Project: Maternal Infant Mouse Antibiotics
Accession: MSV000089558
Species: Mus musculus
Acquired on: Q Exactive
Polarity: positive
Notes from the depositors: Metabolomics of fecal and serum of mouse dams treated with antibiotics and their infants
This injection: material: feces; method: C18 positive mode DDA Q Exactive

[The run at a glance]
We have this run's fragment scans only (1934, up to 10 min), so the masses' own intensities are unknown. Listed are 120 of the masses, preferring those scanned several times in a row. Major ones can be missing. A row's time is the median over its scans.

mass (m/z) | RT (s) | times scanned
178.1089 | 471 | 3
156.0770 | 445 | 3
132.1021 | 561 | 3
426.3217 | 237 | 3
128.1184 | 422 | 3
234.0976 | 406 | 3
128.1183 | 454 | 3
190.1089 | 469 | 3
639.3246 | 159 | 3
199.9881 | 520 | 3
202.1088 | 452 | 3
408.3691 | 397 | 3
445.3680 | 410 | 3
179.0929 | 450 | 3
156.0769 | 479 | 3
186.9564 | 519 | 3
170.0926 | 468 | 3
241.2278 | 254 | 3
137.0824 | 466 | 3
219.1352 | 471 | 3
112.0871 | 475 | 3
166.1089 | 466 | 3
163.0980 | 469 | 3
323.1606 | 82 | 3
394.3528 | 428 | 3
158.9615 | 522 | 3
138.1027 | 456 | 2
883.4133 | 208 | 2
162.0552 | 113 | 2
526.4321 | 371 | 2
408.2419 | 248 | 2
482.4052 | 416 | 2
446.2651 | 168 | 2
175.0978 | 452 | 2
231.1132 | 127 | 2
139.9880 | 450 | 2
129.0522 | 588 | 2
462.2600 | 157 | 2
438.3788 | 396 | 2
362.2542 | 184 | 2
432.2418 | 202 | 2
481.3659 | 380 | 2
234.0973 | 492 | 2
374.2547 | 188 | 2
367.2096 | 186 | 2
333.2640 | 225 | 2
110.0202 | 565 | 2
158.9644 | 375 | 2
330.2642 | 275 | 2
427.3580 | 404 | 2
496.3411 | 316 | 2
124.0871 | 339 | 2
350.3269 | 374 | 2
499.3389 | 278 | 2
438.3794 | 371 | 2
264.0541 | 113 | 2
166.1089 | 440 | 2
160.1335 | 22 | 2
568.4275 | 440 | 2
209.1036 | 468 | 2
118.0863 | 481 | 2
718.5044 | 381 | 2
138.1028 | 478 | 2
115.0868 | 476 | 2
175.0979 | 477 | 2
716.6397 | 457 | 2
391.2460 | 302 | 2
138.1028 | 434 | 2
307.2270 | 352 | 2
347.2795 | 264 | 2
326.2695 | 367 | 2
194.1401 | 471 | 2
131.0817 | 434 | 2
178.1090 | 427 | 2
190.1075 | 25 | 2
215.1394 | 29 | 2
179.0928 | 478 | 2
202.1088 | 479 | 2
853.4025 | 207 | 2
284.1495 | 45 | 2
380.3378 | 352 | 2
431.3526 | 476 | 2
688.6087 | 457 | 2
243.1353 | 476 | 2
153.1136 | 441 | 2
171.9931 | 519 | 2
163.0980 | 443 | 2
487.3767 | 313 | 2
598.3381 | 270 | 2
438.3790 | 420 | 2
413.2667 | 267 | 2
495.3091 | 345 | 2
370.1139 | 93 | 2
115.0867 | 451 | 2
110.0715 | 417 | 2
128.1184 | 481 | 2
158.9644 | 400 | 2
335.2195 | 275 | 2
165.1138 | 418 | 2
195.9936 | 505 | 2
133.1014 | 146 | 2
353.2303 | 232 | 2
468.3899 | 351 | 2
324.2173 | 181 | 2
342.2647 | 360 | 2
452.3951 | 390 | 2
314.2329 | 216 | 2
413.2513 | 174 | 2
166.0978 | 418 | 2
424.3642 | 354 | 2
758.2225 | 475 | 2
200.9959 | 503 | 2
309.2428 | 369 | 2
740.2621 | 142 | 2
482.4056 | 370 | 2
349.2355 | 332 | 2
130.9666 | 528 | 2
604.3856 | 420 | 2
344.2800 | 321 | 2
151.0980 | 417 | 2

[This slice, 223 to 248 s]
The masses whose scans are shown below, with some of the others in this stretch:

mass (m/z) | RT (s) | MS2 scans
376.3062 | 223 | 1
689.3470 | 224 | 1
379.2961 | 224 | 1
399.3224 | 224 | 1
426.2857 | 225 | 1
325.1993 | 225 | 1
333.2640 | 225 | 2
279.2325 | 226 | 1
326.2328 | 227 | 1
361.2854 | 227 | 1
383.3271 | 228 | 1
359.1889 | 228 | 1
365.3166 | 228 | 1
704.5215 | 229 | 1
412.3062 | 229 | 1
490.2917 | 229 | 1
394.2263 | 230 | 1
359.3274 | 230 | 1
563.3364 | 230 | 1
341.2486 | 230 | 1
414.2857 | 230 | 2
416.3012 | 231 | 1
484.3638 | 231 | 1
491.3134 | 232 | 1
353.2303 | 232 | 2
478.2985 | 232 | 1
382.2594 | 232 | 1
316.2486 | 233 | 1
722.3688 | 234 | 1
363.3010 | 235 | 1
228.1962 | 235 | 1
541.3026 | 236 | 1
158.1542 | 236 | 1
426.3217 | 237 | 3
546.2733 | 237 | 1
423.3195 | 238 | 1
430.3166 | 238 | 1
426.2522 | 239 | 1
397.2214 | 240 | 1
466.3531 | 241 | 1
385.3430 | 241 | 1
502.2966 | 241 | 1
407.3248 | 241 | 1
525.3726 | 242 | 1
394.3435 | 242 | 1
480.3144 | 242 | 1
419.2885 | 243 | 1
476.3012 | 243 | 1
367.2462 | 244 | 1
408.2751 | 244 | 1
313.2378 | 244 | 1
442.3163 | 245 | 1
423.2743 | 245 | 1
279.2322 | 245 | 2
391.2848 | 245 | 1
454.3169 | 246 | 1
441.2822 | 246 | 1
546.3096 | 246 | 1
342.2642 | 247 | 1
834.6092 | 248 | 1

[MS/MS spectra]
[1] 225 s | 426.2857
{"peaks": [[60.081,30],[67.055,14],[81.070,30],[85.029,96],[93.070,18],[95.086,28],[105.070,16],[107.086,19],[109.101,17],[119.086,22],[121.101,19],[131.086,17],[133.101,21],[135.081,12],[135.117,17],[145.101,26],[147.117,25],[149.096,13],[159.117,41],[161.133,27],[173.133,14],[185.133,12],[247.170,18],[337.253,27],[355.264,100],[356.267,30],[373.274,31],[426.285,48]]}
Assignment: Fragments are those of a acylcarnitine. Mass fits CAR 16:3;O2, C23H39NO6, as [M+H]+.
Peak formulas, by exact mass:
- 426.285: C23H40NO6+ precursor
- 247.170: C16H23O2+
- 185.133: C14H17+
- 173.133: C13H17+
- 161.133: C12H17+
- 159.117: C12H15+
- 149.096: C10H13O+
- 147.117: C11H15+
- 145.101: C11H13+
- 135.117: C10H15+
- 135.081: C9H11O+
- 133.101: C10H13+
- 131.086: C10H11+
- 121.101: C9H13+
- 119.086: C9H11+
- 109.101: C8H13+
- 107.086: C8H11+
- 105.070: C8H9+
- 95.086: C7H11+
- 93.070: C7H9+
- 85.029: C4H5O2+
- 81.070: C6H9+
- 67.055: C5H7+
- 60.081: C3H10N+

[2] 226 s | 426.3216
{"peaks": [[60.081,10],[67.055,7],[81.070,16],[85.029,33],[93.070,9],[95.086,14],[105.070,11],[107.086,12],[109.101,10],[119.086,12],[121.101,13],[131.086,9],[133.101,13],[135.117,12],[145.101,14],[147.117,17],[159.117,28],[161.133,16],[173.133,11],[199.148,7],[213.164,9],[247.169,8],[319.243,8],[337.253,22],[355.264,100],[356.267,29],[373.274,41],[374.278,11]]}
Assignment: Ion formula C24H44NO5+; adduct and structure open. (p = 1.00). Class: Steroids and steroid derivatives.
Peak formulas, by exact mass:
- 373.274: C24H37O3+ (loss of 2 H2O + NH3)
- 355.264: C24H35O2+
- 337.253: C24H33O+
- 213.164: C16H21+
- 199.148: C15H19+
- 173.133: C13H17+
- 161.133: C12H17+
- 159.117: C12H15+
- 147.117: C11H15+
- 145.101: C11H13+
- 135.117: C10H15+
- 133.101: C10H13+
- 131.086: C10H11+
- 121.101: C9H13+
- 119.086: C9H11+
- 109.101: C8H13+
- 107.086: C8H11+
- 105.070: C8H9+
- 95.086: C7H11+
- 93.070: C7H9+
- 85.029: C4H5O2+
- 81.070: C6H9+
- 67.055: C5H7+

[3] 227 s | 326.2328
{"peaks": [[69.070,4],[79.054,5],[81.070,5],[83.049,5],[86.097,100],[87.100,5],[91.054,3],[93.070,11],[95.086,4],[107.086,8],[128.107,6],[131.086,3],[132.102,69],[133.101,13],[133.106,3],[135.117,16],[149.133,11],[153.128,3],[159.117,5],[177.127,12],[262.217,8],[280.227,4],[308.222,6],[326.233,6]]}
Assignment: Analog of 3-hydroxylauroyl leucine (CCCCCCCCCC(O)CC(=O)NC(CC(C)C)C(=O)O); mass difference -4.0313, -H4. That gives C18H31NO4 ([M+H]+). Probably four fewer hydrogens (two more double bonds or rings); the site is not known. The link is tentative.
Peak formulas, by exact mass:
- 326.233: C18H32NO4+ precursor
- 308.222: C18H30NO3+ (loss of H2O)
- 280.227: C17H30NO2+ (loss of CH2O2)
- 262.217: C17H28NO+ (loss of CH2O2 + H2O)
- 177.127: C12H17O+
- 159.117: C12H15+
- 132.102: C6H14NO2+
- 107.086: C8H11+
- 95.086: C7H11+
- 93.070: C7H9+
- 91.054: C7H7+
- 86.097: C5H12N+
- 81.070: C6H9+
- 79.054: C6H7+
- 69.070: C5H9+

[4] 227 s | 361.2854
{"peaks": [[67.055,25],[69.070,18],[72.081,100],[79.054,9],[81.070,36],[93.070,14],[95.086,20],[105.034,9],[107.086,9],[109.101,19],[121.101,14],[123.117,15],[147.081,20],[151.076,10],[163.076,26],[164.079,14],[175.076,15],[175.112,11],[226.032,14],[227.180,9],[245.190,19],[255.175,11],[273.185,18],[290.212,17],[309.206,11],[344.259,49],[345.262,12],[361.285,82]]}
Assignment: Ion formula C22H37N2O2+; adduct and structure open. (p = 0.99).
Peak formulas, by exact mass:
- 361.285: C22H37N2O2+ precursor
- 344.259: C22H34NO2+ (loss of NH3)
- 290.212: C18H28NO2+ (loss of C4H9N)
- 273.185: C18H25O2+ (loss of C4H12N2)
- 245.190: C17H25O+
- 227.180: C17H23+
- 175.112: C12H15O+
- 175.076: C11H11O2+
- 163.076: C10H11O2+
- 151.076: C9H11O2+
- 147.081: C10H11O+
- 123.117: C9H15+
- 121.101: C9H13+
- 109.101: C8H13+
- 107.086: C8H11+
- 105.034: C7H5O+
- 95.086: C7H11+
- 93.070: C7H9+
- 81.070: C6H9+
- 79.054: C6H7+
- 72.081: C4H10N+
- 69.070: C5H9+
- 67.055: C5H7+

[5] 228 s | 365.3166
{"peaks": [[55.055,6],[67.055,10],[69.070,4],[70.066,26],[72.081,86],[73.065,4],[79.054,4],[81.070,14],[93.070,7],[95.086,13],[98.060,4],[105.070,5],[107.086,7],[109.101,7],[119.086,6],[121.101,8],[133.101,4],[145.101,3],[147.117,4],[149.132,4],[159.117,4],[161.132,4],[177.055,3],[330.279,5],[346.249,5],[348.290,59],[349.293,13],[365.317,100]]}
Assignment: Ion formula C22H41N2O2+; adduct and structure open. (p = 0.99).
Peak formulas, by exact mass:
- 365.317: C22H41N2O2+ precursor
- 348.290: C22H38NO2+ (loss of NH3)
- 330.279: C22H36NO+ (loss of H2O + NH3)
- 161.132: C12H17+
- 159.117: C12H15+
- 149.132: C11H17+
- 147.117: C11H15+
- 145.101: C11H13+
- 133.101: C10H13+
- 121.101: C9H13+
- 119.086: C9H11+
- 109.101: C8H13+
- 107.086: C8H11+
- 105.070: C8H9+
- 98.060: C5H8NO+
- 95.086: C7H11+
- 93.070: C7H9+
- 81.070: C6H9+
- 79.054: C6H7+
- 73.065: C4H9O+
- 72.081: C4H10N+
- 70.066: C4H8N+
- 69.070: C5H9+
- 67.055: C5H7+
- 55.055: C4H7+

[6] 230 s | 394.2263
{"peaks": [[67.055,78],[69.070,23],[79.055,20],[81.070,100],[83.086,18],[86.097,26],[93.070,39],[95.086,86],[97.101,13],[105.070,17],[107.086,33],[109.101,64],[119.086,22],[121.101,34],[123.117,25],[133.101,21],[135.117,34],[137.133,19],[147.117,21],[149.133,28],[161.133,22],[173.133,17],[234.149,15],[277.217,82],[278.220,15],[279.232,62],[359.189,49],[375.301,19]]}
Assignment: Ion formula C18H36NO6S+; adduct and structure open. (p = 0.97).
Peak formulas, by exact mass:
- 359.189: C18H31O5S+ (loss of H2O + NH3)
- 173.133: C13H17+
- 161.133: C12H17+
- 149.133: C11H17+
- 147.117: C11H15+
- 137.133: C10H17+
- 135.117: C10H15+
- 133.101: C10H13+
- 123.117: C9H15+
- 121.101: C9H13+
- 119.086: C9H11+
- 109.101: C8H13+
- 107.086: C8H11+
- 105.070: C8H9+
- 97.101: C7H13+
- 95.086: C7H11+
- 93.070: C7H9+
- 83.086: C6H11+
- 81.070: C6H9+
- 79.055: C6H7+
- 69.070: C5H9+
- 67.055: C5H7+

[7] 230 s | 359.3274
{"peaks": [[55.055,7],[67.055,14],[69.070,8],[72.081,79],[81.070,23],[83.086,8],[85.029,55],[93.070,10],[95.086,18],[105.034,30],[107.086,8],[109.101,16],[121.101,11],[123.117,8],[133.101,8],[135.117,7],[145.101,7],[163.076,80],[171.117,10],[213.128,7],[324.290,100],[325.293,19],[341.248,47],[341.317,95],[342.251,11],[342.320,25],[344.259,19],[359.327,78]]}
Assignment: Ion C20H43N2O3+, likely [M+H]+ of C20H42N2O3; structure open. (p = 0.85).
Possible structures for C20H42N2O3 [M+H]+ (probability):
- NCCCCNC(=O)CCCCCCCCC(O)CCCCCCO (in silico): 0.06
- NCCCCNC(=O)CCCCCCCC(O)CCCCCCCO (in silico): 0.05
- not listed: 0.89
Peak formulas, by exact mass:
- 359.327: C20H43N2O3+ precursor
- 341.317: C20H41N2O2+ (loss of H2O)
- 324.290: C20H38NO2+ (loss of H2O + NH3)
- 171.117: C13H15+
- 145.101: C11H13+
- 135.117: C10H15+
- 133.101: C10H13+
- 123.117: C9H15+
- 121.101: C9H13+
- 109.101: C8H13+
- 107.086: C8H11+
- 105.034: C7H5O+
- 95.086: C7H11+
- 93.070: C7H9+
- 85.029: C4H5O2+
- 83.086: C6H11+
- 81.070: C6H9+
- 72.081: C4H10N+
- 69.070: C5H9+
- 67.055: C5H7+
- 55.055: C4H7+

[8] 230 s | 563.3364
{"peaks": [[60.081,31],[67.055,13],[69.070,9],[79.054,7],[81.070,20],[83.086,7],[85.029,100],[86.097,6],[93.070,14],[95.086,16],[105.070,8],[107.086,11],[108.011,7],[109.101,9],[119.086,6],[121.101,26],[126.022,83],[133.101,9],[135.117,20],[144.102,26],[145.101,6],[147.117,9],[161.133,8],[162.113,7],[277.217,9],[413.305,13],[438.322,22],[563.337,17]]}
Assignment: Ion C27H51N2O8S+, likely [M+H]+ of C27H50N2O8S; structure open. (p = 0.94).
Possible structures for C27H50N2O8S [M+H]+ (probability):
- C[N+](C)(C)CC(CC(=O)[O-])OC(=O)CCCCCCCC=CCCCCCCCC(=O)NCCS(=O)(=O)O (in silico): 0.19
- not listed: 0.81
Peak formulas, by exact mass:
- 563.337: C27H51N2O8S+ precursor
- 438.322: C25H44NO5+
- 277.217: C18H29O2+
- 162.113: C7H16NO3+
- 161.133: C12H17+
- 147.117: C11H15+
- 145.101: C11H13+
- 144.102: C7H14NO2+
- 135.117: C10H15+
- 133.101: C10H13+
- 126.022: C2H8NO3S+
- 121.101: C9H13+
- 119.086: C9H11+
- 109.101: C8H13+
- 108.011: C2H6NO2S+
- 107.086: C8H11+
- 105.070: C8H9+
- 95.086: C7H11+
- 93.070: C7H9+
- 86.097: C5H12N+
- 85.029: C4H5O2+
- 83.086: C6H11+
- 81.070: C6H9+
- 79.054: C6H7+
- 69.070: C5H9+
- 67.055: C5H7+
- 60.081: C3H10N+

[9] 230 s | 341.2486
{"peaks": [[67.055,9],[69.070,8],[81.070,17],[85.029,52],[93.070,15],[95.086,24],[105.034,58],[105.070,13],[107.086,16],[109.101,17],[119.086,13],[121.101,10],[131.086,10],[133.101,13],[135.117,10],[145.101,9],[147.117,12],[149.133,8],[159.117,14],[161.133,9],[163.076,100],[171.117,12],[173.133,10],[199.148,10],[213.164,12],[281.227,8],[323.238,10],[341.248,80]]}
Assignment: Ion formula C23H33O2+; adduct and structure open. (p = 1.00). Class: Steroids and steroid derivatives.
Peak formulas, by exact mass:
- 341.248: C23H33O2+ precursor
- 323.238: C23H31O+ (loss of H2O)
- 281.227: C21H29+ (loss of C2H4O2)
- 213.164: C16H21+
- 199.148: C15H19+
- 173.133: C13H17+
- 171.117: C13H15+
- 163.076: C10H11O2+
- 161.133: C12H17+
- 159.117: C12H15+
- 149.133: C11H17+
- 147.117: C11H15+
- 145.101: C11H13+
- 135.117: C10H15+
- 133.101: C10H13+
- 131.086: C10H11+
- 121.101: C9H13+
- 119.086: C9H11+
- 109.101: C8H13+
- 107.086: C8H11+
- 105.070: C8H9+
- 105.034: C7H5O+
- 95.086: C7H11+
- 93.070: C7H9+
- 85.029: C4H5O2+
- 81.070: C6H9+
- 69.070: C5H9+
- 67.055: C5H7+

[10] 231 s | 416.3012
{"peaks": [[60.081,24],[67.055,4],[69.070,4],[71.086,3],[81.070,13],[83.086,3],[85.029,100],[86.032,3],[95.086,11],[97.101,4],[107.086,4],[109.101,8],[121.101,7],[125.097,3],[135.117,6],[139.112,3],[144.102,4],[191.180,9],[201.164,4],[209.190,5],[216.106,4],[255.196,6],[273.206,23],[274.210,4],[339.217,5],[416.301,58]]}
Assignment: [M+H]+ of CAR 15:1;O2, C22H41NO6 (rule-based lipid annotation).
Peak formulas, by exact mass:
- 416.301: C22H42NO6+ precursor
- 339.217: C19H31O5+
- 273.206: C15H29O4+
- 255.196: C15H27O3+
- 209.190: C14H25O+
- 191.180: C14H23+
- 144.102: C7H14NO2+
- 135.117: C10H15+
- 121.101: C9H13+
- 109.101: C8H13+
- 107.086: C8H11+
- 97.101: C7H13+
- 95.086: C7H11+
- 85.029: C4H5O2+
- 81.070: C6H9+
- 67.055: C5H7+
- 60.081: C3H10N+

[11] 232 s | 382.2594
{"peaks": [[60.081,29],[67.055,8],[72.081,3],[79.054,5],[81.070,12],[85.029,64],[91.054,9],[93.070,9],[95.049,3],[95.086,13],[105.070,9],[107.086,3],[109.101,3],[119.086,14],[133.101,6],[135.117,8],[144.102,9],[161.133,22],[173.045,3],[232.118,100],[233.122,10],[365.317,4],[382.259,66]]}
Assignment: CAR 14:3;O, C21H35NO5, [M+H]+; acylcarnitine by its class-specific fragments.
Peak formulas, by exact mass:
- 382.259: C21H36NO5+ precursor
- 232.118: C10H18NO5+
- 161.133: C12H17+
- 144.102: C7H14NO2+
- 135.117: C10H15+
- 133.101: C10H13+
- 119.086: C9H11+
- 105.070: C8H9+
- 95.086: C7H11+
- 93.070: C7H9+
- 91.054: C7H7+
- 85.029: C4H5O2+
- 81.070: C6H9+
- 79.054: C6H7+
- 67.055: C5H7+
- 60.081: C3H10N+

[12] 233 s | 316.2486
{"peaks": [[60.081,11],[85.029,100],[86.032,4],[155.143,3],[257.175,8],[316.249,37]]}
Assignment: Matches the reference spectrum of CAR 10:0: C17H33NO4, ion [M+H]+.
Peak formulas, by exact mass:
- 316.249: C17H34NO4+ precursor
- 257.175: C14H25O4+ (loss of C3H9N)
- 155.143: C10H19O+
- 85.029: C4H5O2+
- 60.081: C3H10N+

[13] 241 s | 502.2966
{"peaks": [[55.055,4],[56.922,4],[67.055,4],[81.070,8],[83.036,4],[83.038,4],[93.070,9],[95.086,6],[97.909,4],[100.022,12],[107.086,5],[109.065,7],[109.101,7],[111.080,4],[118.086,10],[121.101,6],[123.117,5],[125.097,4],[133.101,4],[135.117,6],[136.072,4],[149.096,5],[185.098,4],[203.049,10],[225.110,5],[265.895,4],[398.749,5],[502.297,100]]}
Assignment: Ion C27H45NNaO4S+, likely [M+Na]+ of C27H45NO4S; structure open. Another ion of the same compound would help confirm this. (p = 0.78).
Peak formulas, by exact mass:
- 502.297: C27H45NNaO4S+ precursor
- 225.110: C10H18NaO4+
- 185.098: C8H18NaOS+
- 149.096: C10H13O+
- 135.117: C10H15+
- 133.101: C10H13+
- 125.097: C8H13O+
- 123.117: C9H15+
- 121.101: C9H13+
- 118.086: C5H12NO2+
- 111.080: C7H11O+
- 109.101: C8H13+
- 109.065: C7H9O+
- 107.086: C8H11+
- 100.022: C4H6NS+
- 95.086: C7H11+
- 93.070: C7H9+
- 81.070: C6H9+
- 67.055: C5H7+
- 55.055: C4H7+

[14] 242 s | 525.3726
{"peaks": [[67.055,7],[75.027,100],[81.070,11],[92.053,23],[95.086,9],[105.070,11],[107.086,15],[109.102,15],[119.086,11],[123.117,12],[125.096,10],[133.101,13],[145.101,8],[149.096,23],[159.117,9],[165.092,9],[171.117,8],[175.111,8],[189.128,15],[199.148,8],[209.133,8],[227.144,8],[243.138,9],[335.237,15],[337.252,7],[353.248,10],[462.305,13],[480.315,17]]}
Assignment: Formula candidates: C29H53N2O4S+ 0.85. Assuming C29H53N2O4S+: assigned product ions: 480.315 C27H46NO4S+, 462.305 C27H44NO3S+, 353.248 C16H37N2O4S+, 337.252 C16H37N2O3S+, 335.237 C16H35N2O3S+, 243.138 C16H19O2+, 227.144 C16H19O+, 199.148 C15H19+, 189.128 C13H17O+, 175.111 C12H15O+, 171.117 C13H15+, 165.092 C10H13O2+, 159.117 C12H15+, 149.096 C10H13O+, 145.101 C11H13+, 133.101 C10H13+, 125.096 C8H13O+, 123.117 C9H15+, 119.086 C9H11+, 109.102 C8H13+, 107.086 C8H11+, 105.070 C8H9+, 95.086 C7H11+, 92.053 C3H10NS+, 81.070 C6H9+, 75.027 C3H7S+, 67.055 C5H7+. Mass differences fit C2H7N to 480.315.

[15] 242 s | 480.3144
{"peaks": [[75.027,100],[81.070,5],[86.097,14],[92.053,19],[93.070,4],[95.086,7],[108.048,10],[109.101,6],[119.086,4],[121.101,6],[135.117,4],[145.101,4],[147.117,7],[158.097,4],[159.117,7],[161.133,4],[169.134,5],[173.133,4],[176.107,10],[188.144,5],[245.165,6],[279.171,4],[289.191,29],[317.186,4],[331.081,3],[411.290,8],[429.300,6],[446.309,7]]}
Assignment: Comes out with scan 13, and together they fit one molecule, C27H45NO4S, as [M+Na]+ there and [M+H]+ here. That would make the ion C27H46NO4S+.
Possible structures for C27H45NO4S [M+H]+ (probability):
- CSCCNC(=O)CCC(C)C1CCC2C3C(O)CC4CC(O)CCC4(C)C3CC(=O)C12C (in silico): 0.05
- CSCCNC(=O)CCC(C)C1CCC2C3C(=O)C(O)C4CC(O)CCC4(C)C3CCC12C (in silico): 0.05
- not listed: 0.90
Peak formulas, by exact mass:
- 429.300: C27H41O4+
- 411.290: C27H39O3+
- 188.144: C13H18N+
- 176.107: C11H14NO+
- 161.133: C12H17+
- 159.117: C12H15+
- 158.097: C11H12N+
- 147.117: C11H15+
- 121.101: C9H13+
- 109.101: C8H13+
- 108.048: C3H10NOS+
- 95.086: C7H11+
- 93.070: C7H9+
- 92.053: C3H10NS+
- 86.097: C5H12N+
- 81.070: C6H9+
- 75.027: C3H7S+

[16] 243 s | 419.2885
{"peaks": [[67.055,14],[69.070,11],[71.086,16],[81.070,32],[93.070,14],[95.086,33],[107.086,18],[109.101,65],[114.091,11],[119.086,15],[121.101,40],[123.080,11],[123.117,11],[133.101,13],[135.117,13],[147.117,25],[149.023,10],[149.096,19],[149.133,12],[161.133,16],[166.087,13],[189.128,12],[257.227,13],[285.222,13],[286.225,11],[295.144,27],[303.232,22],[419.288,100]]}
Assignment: Ion formula probably C22H40N2NaO4+. Another ion of the same compound would help confirm this. (p = 0.83).
Peak formulas, by exact mass:
- 419.288: C22H40N2NaO4+ precursor
- 303.232: C20H31O2+
- 285.222: C20H29O+
- 257.227: C19H29+
- 189.128: C13H17O+
- 166.087: C9H12NO2+
- 161.133: C12H17+
- 149.133: C11H17+
- 149.096: C10H13O+
- 149.023: C8H5O3+
- 147.117: C11H15+
- 135.117: C10H15+
- 133.101: C10H13+
- 123.117: C9H15+
- 123.080: C8H11O+
- 121.101: C9H13+
- 119.086: C9H11+
- 114.091: C6H12NO+
- 109.101: C8H13+
- 107.086: C8H11+
- 95.086: C7H11+
- 93.070: C7H9+
- 81.070: C6H9+
- 71.086: C5H11+
- 69.070: C5H9+
- 67.055: C5H7+

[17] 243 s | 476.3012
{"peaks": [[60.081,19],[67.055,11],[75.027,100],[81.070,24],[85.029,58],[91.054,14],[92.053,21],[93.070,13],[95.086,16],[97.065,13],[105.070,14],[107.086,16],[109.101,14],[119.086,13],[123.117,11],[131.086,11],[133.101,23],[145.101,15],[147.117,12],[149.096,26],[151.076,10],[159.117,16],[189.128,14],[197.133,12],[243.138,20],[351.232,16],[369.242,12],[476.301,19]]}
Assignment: Ion formula probably C27H42NO6+. (p = 0.63).
Peak formulas, by exact mass:
- 476.301: C27H42NO6+ precursor
- 369.242: C24H33O3+
- 351.232: C24H31O2+
- 243.138: C16H19O2+
- 197.133: C15H17+
- 189.128: C13H17O+
- 159.117: C12H15+
- 151.076: C9H11O2+
- 149.096: C10H13O+
- 147.117: C11H15+
- 145.101: C11H13+
- 133.101: C10H13+
- 131.086: C10H11+
- 123.117: C9H15+
- 119.086: C9H11+
- 109.101: C8H13+
- 107.086: C8H11+
- 105.070: C8H9+
- 97.065: C6H9O+
- 95.086: C7H11+
- 93.070: C7H9+
- 91.054: C7H7+
- 85.029: C4H5O2+
- 81.070: C6H9+
- 67.055: C5H7+
- 60.081: C3H10N+

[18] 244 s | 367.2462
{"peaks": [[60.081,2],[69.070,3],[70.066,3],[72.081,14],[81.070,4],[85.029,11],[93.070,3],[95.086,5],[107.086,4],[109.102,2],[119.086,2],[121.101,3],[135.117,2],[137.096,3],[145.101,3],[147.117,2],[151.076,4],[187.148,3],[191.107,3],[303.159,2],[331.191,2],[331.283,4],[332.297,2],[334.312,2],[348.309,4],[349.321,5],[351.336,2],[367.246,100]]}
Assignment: By mass alone: 151.076 C9H11O2+, 147.117 C11H15+, 145.101 C11H13+, 137.096 C9H13O+, 135.117 C10H15+, 121.101 C9H13+, 119.086 C9H11+, 109.102 C8H13+, 107.086 C8H11+, 95.086 C7H11+, 93.070 C7H9+, 85.029 C4H5O2+, 81.070 C6H9+, 72.081 C4H10N+, 70.066 C4H8N+, 69.070 C5H9+, 60.081 C3H10N+. Often a marker: 85.029 (the acylcarnitine marker), 70.066 (proline immonium); isomers are possible.

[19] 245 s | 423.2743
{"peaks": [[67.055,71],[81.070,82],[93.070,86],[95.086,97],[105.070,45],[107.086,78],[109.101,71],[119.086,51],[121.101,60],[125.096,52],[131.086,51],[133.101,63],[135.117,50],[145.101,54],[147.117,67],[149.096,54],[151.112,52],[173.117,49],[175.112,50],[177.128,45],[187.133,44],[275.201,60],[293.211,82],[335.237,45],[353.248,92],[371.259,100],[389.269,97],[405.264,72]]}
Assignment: Ion formula C24H39O6+; adduct and structure open. This scan alone may not settle the call. (p = 0.95).
Peak formulas, by exact mass:
- 405.264: C24H37O5+ (loss of H2O)
- 293.211: C18H29O3+
- 275.201: C18H27O2+
- 187.133: C10H19O3+
- 177.128: C12H17O+
- 175.112: C12H15O+
- 173.117: C9H17O3+
- 151.112: C10H15O+
- 149.096: C10H13O+
- 147.117: C11H15+
- 145.101: C11H13+
- 135.117: C10H15+
- 133.101: C10H13+
- 131.086: C10H11+
- 125.096: C8H13O+
- 121.101: C9H13+
- 119.086: C9H11+
- 109.101: C8H13+
- 107.086: C8H11+
- 105.070: C8H9+
- 95.086: C7H11+
- 93.070: C7H9+
- 81.070: C6H9+
- 67.055: C5H7+

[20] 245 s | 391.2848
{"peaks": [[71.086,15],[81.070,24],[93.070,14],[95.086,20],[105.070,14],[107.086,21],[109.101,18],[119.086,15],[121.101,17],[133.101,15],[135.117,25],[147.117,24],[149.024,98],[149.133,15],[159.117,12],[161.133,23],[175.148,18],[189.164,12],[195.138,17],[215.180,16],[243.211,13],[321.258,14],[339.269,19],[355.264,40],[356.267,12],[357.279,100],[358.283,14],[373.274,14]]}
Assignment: Ion formula C24H39O4+; adduct and structure open. (p = 1.00).
Peak formulas, by exact mass:
- 373.274: C24H37O3+ (loss of H2O)
- 355.264: C24H35O2+ (loss of 2 H2O)
- 243.211: C18H27+
- 215.180: C16H23+
- 195.138: C12H19O2+
- 189.164: C14H21+
- 175.148: C13H19+
- 161.133: C12H17+
- 159.117: C12H15+
- 149.133: C11H17+
- 149.024: C8H5O3+
- 147.117: C11H15+
- 135.117: C10H15+
- 133.101: C10H13+
- 121.101: C9H13+
- 119.086: C9H11+
- 109.101: C8H13+
- 107.086: C8H11+
- 105.070: C8H9+
- 95.086: C7H11+
- 93.070: C7H9+
- 81.070: C6H9+
- 71.086: C5H11+

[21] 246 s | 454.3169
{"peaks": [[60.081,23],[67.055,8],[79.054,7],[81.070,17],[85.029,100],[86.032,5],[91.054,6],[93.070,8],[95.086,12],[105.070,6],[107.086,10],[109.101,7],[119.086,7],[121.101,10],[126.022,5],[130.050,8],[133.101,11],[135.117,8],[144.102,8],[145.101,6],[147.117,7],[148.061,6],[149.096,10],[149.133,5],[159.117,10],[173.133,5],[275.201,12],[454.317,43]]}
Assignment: [M+H]+ of CAR 18:3;O2, C25H43NO6 (rule-based lipid annotation).
Peak formulas, by exact mass:
- 454.317: C25H44NO6+ precursor
- 275.201: C18H27O2+
- 173.133: C13H17+
- 159.117: C12H15+
- 149.133: C11H17+
- 149.096: C10H13O+
- 148.061: C5H10NO4+
- 147.117: C11H15+
- 145.101: C11H13+
- 144.102: C7H14NO2+
- 135.117: C10H15+
- 133.101: C10H13+
- 130.050: C5H8NO3+
- 121.101: C9H13+
- 119.086: C9H11+
- 109.101: C8H13+
- 107.086: C8H11+
- 105.070: C8H9+
- 95.086: C7H11+
- 93.070: C7H9+
- 91.054: C7H7+
- 85.029: C4H5O2+
- 81.070: C6H9+
- 79.054: C6H7+
- 67.055: C5H7+
- 60.081: C3H10N+

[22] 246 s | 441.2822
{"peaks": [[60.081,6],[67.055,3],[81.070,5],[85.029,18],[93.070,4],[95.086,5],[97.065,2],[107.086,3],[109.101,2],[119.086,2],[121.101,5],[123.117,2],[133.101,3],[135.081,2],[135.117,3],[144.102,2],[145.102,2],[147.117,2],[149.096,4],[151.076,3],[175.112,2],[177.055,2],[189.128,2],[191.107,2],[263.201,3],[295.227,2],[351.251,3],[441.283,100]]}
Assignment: Ion formula probably C22H42NaO7+. Another ion of the same compound would help confirm this. (p = 0.77).
Peak formulas, by exact mass:
- 441.283: C22H42NaO7+ precursor
- 351.251: C19H36NaO4+ (loss of C3H6O3)
- 295.227: C18H31O3+
- 191.107: C12H15O2+
- 189.128: C13H17O+
- 177.055: C10H9O3+
- 175.112: C12H15O+
- 151.076: C9H11O2+
- 149.096: C10H13O+
- 147.117: C11H15+
- 145.102: C11H13+
- 135.117: C10H15+
- 135.081: C9H11O+
- 133.101: C10H13+
- 123.117: C9H15+
- 121.101: C9H13+
- 119.086: C9H11+
- 109.101: C8H13+
- 107.086: C8H11+
- 97.065: C6H9O+
- 95.086: C7H11+
- 93.070: C7H9+
- 85.029: C4H5O2+
- 81.070: C6H9+
- 67.055: C5H7+

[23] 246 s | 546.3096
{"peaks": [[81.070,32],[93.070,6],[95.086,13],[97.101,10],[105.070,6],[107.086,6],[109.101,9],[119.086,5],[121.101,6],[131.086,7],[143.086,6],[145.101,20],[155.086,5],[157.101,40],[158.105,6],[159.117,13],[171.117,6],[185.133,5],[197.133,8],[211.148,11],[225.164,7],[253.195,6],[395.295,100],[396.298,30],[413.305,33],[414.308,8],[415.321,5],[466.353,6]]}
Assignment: Ion C27H48NO8S+, likely [M+NH4]+ of C27H44O8S; structure open.

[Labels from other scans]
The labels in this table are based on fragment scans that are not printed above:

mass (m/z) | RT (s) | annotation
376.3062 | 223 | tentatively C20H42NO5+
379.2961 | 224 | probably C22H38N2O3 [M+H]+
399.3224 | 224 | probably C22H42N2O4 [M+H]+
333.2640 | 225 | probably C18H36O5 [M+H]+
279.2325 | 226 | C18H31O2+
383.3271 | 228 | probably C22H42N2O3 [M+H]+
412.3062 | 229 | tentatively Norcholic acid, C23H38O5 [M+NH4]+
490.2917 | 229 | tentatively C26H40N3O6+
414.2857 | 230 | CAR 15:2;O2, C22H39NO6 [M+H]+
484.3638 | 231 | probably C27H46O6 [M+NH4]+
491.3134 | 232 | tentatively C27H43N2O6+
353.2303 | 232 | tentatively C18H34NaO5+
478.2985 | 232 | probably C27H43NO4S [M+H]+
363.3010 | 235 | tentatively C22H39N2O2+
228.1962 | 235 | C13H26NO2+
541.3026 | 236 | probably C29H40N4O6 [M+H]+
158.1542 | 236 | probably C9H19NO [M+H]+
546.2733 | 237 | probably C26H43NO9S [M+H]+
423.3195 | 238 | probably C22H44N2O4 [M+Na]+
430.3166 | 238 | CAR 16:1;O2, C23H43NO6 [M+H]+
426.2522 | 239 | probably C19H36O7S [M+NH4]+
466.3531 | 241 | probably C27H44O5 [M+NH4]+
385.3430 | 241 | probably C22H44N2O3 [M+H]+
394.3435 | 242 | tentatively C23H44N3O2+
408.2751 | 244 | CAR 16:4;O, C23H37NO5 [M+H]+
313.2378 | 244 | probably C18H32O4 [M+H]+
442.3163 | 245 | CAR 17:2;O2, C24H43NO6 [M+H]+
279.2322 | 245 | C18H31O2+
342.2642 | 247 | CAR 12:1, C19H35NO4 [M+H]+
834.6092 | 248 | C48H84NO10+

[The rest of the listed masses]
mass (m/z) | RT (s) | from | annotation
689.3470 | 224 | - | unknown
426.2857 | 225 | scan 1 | CAR 16:3;O2, C23H39NO6 [M+H]+
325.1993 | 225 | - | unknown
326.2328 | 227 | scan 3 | probably C18H31NO4 [M+H]+
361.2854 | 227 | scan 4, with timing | probably [M+H-H2O]+ of the molecule that gives 379.2961 (C22H38N2O3)
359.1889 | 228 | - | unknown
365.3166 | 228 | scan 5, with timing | probably [M+H-H2O]+ of the molecule that gives 383.3271 (C22H42N2O3)
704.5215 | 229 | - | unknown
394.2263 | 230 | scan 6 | C18H36NO6S+
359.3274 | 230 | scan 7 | probably C20H42N2O3 [M+H]+
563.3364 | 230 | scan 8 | probably C27H50N2O8S [M+H]+
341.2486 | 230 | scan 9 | C23H33O2+
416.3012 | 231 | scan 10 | CAR 15:1;O2, C22H41NO6 [M+H]+
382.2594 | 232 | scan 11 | CAR 14:3;O, C21H35NO5 [M+H]+
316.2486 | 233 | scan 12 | putatively CAR 10:0, C17H33NO4 [M+H]+
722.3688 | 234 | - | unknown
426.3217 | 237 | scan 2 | C24H44NO5+
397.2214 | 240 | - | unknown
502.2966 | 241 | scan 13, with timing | probably [M+Na]+ of the molecule that gives 480.3144 (C27H45NO4S)
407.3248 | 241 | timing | probably [M+Na]+ of the molecule that gives 385.3430 (C22H44N2O3)
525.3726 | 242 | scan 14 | unknown
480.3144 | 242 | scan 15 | probably C27H45NO4S [M+H]+
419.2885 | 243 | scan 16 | tentatively C22H40N2NaO4+
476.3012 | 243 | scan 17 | tentatively C27H42NO6+
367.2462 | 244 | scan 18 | unknown
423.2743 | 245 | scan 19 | probably C24H39O6+
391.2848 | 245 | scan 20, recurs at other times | C24H39O4+ (perhaps background, or a peak's tail)
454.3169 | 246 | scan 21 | CAR 18:3;O2, C25H43NO6 [M+H]+
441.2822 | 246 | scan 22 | tentatively C22H42NaO7+
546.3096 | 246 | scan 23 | probably C27H44O8S [M+NH4]+

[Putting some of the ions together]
- At 224 s, 2 masses probably come from one molecule, C22H38N2O3: 379.2961 [M+H]+ and 361.2854 [M+H-H2O]+.
- At 228 s, 2 masses probably come from one molecule, C22H42N2O3: 383.3271 [M+H]+ and 365.3166 [M+H-H2O]+.
- At 241 s, 2 masses probably come from one molecule, C22H44N2O3: 385.3430 [M+H]+ and 407.3248 [M+Na]+.
- At 242 s, 2 masses probably come from one molecule, C27H45NO4S: 480.3144 [M+H]+ and 502.2966 [M+Na]+.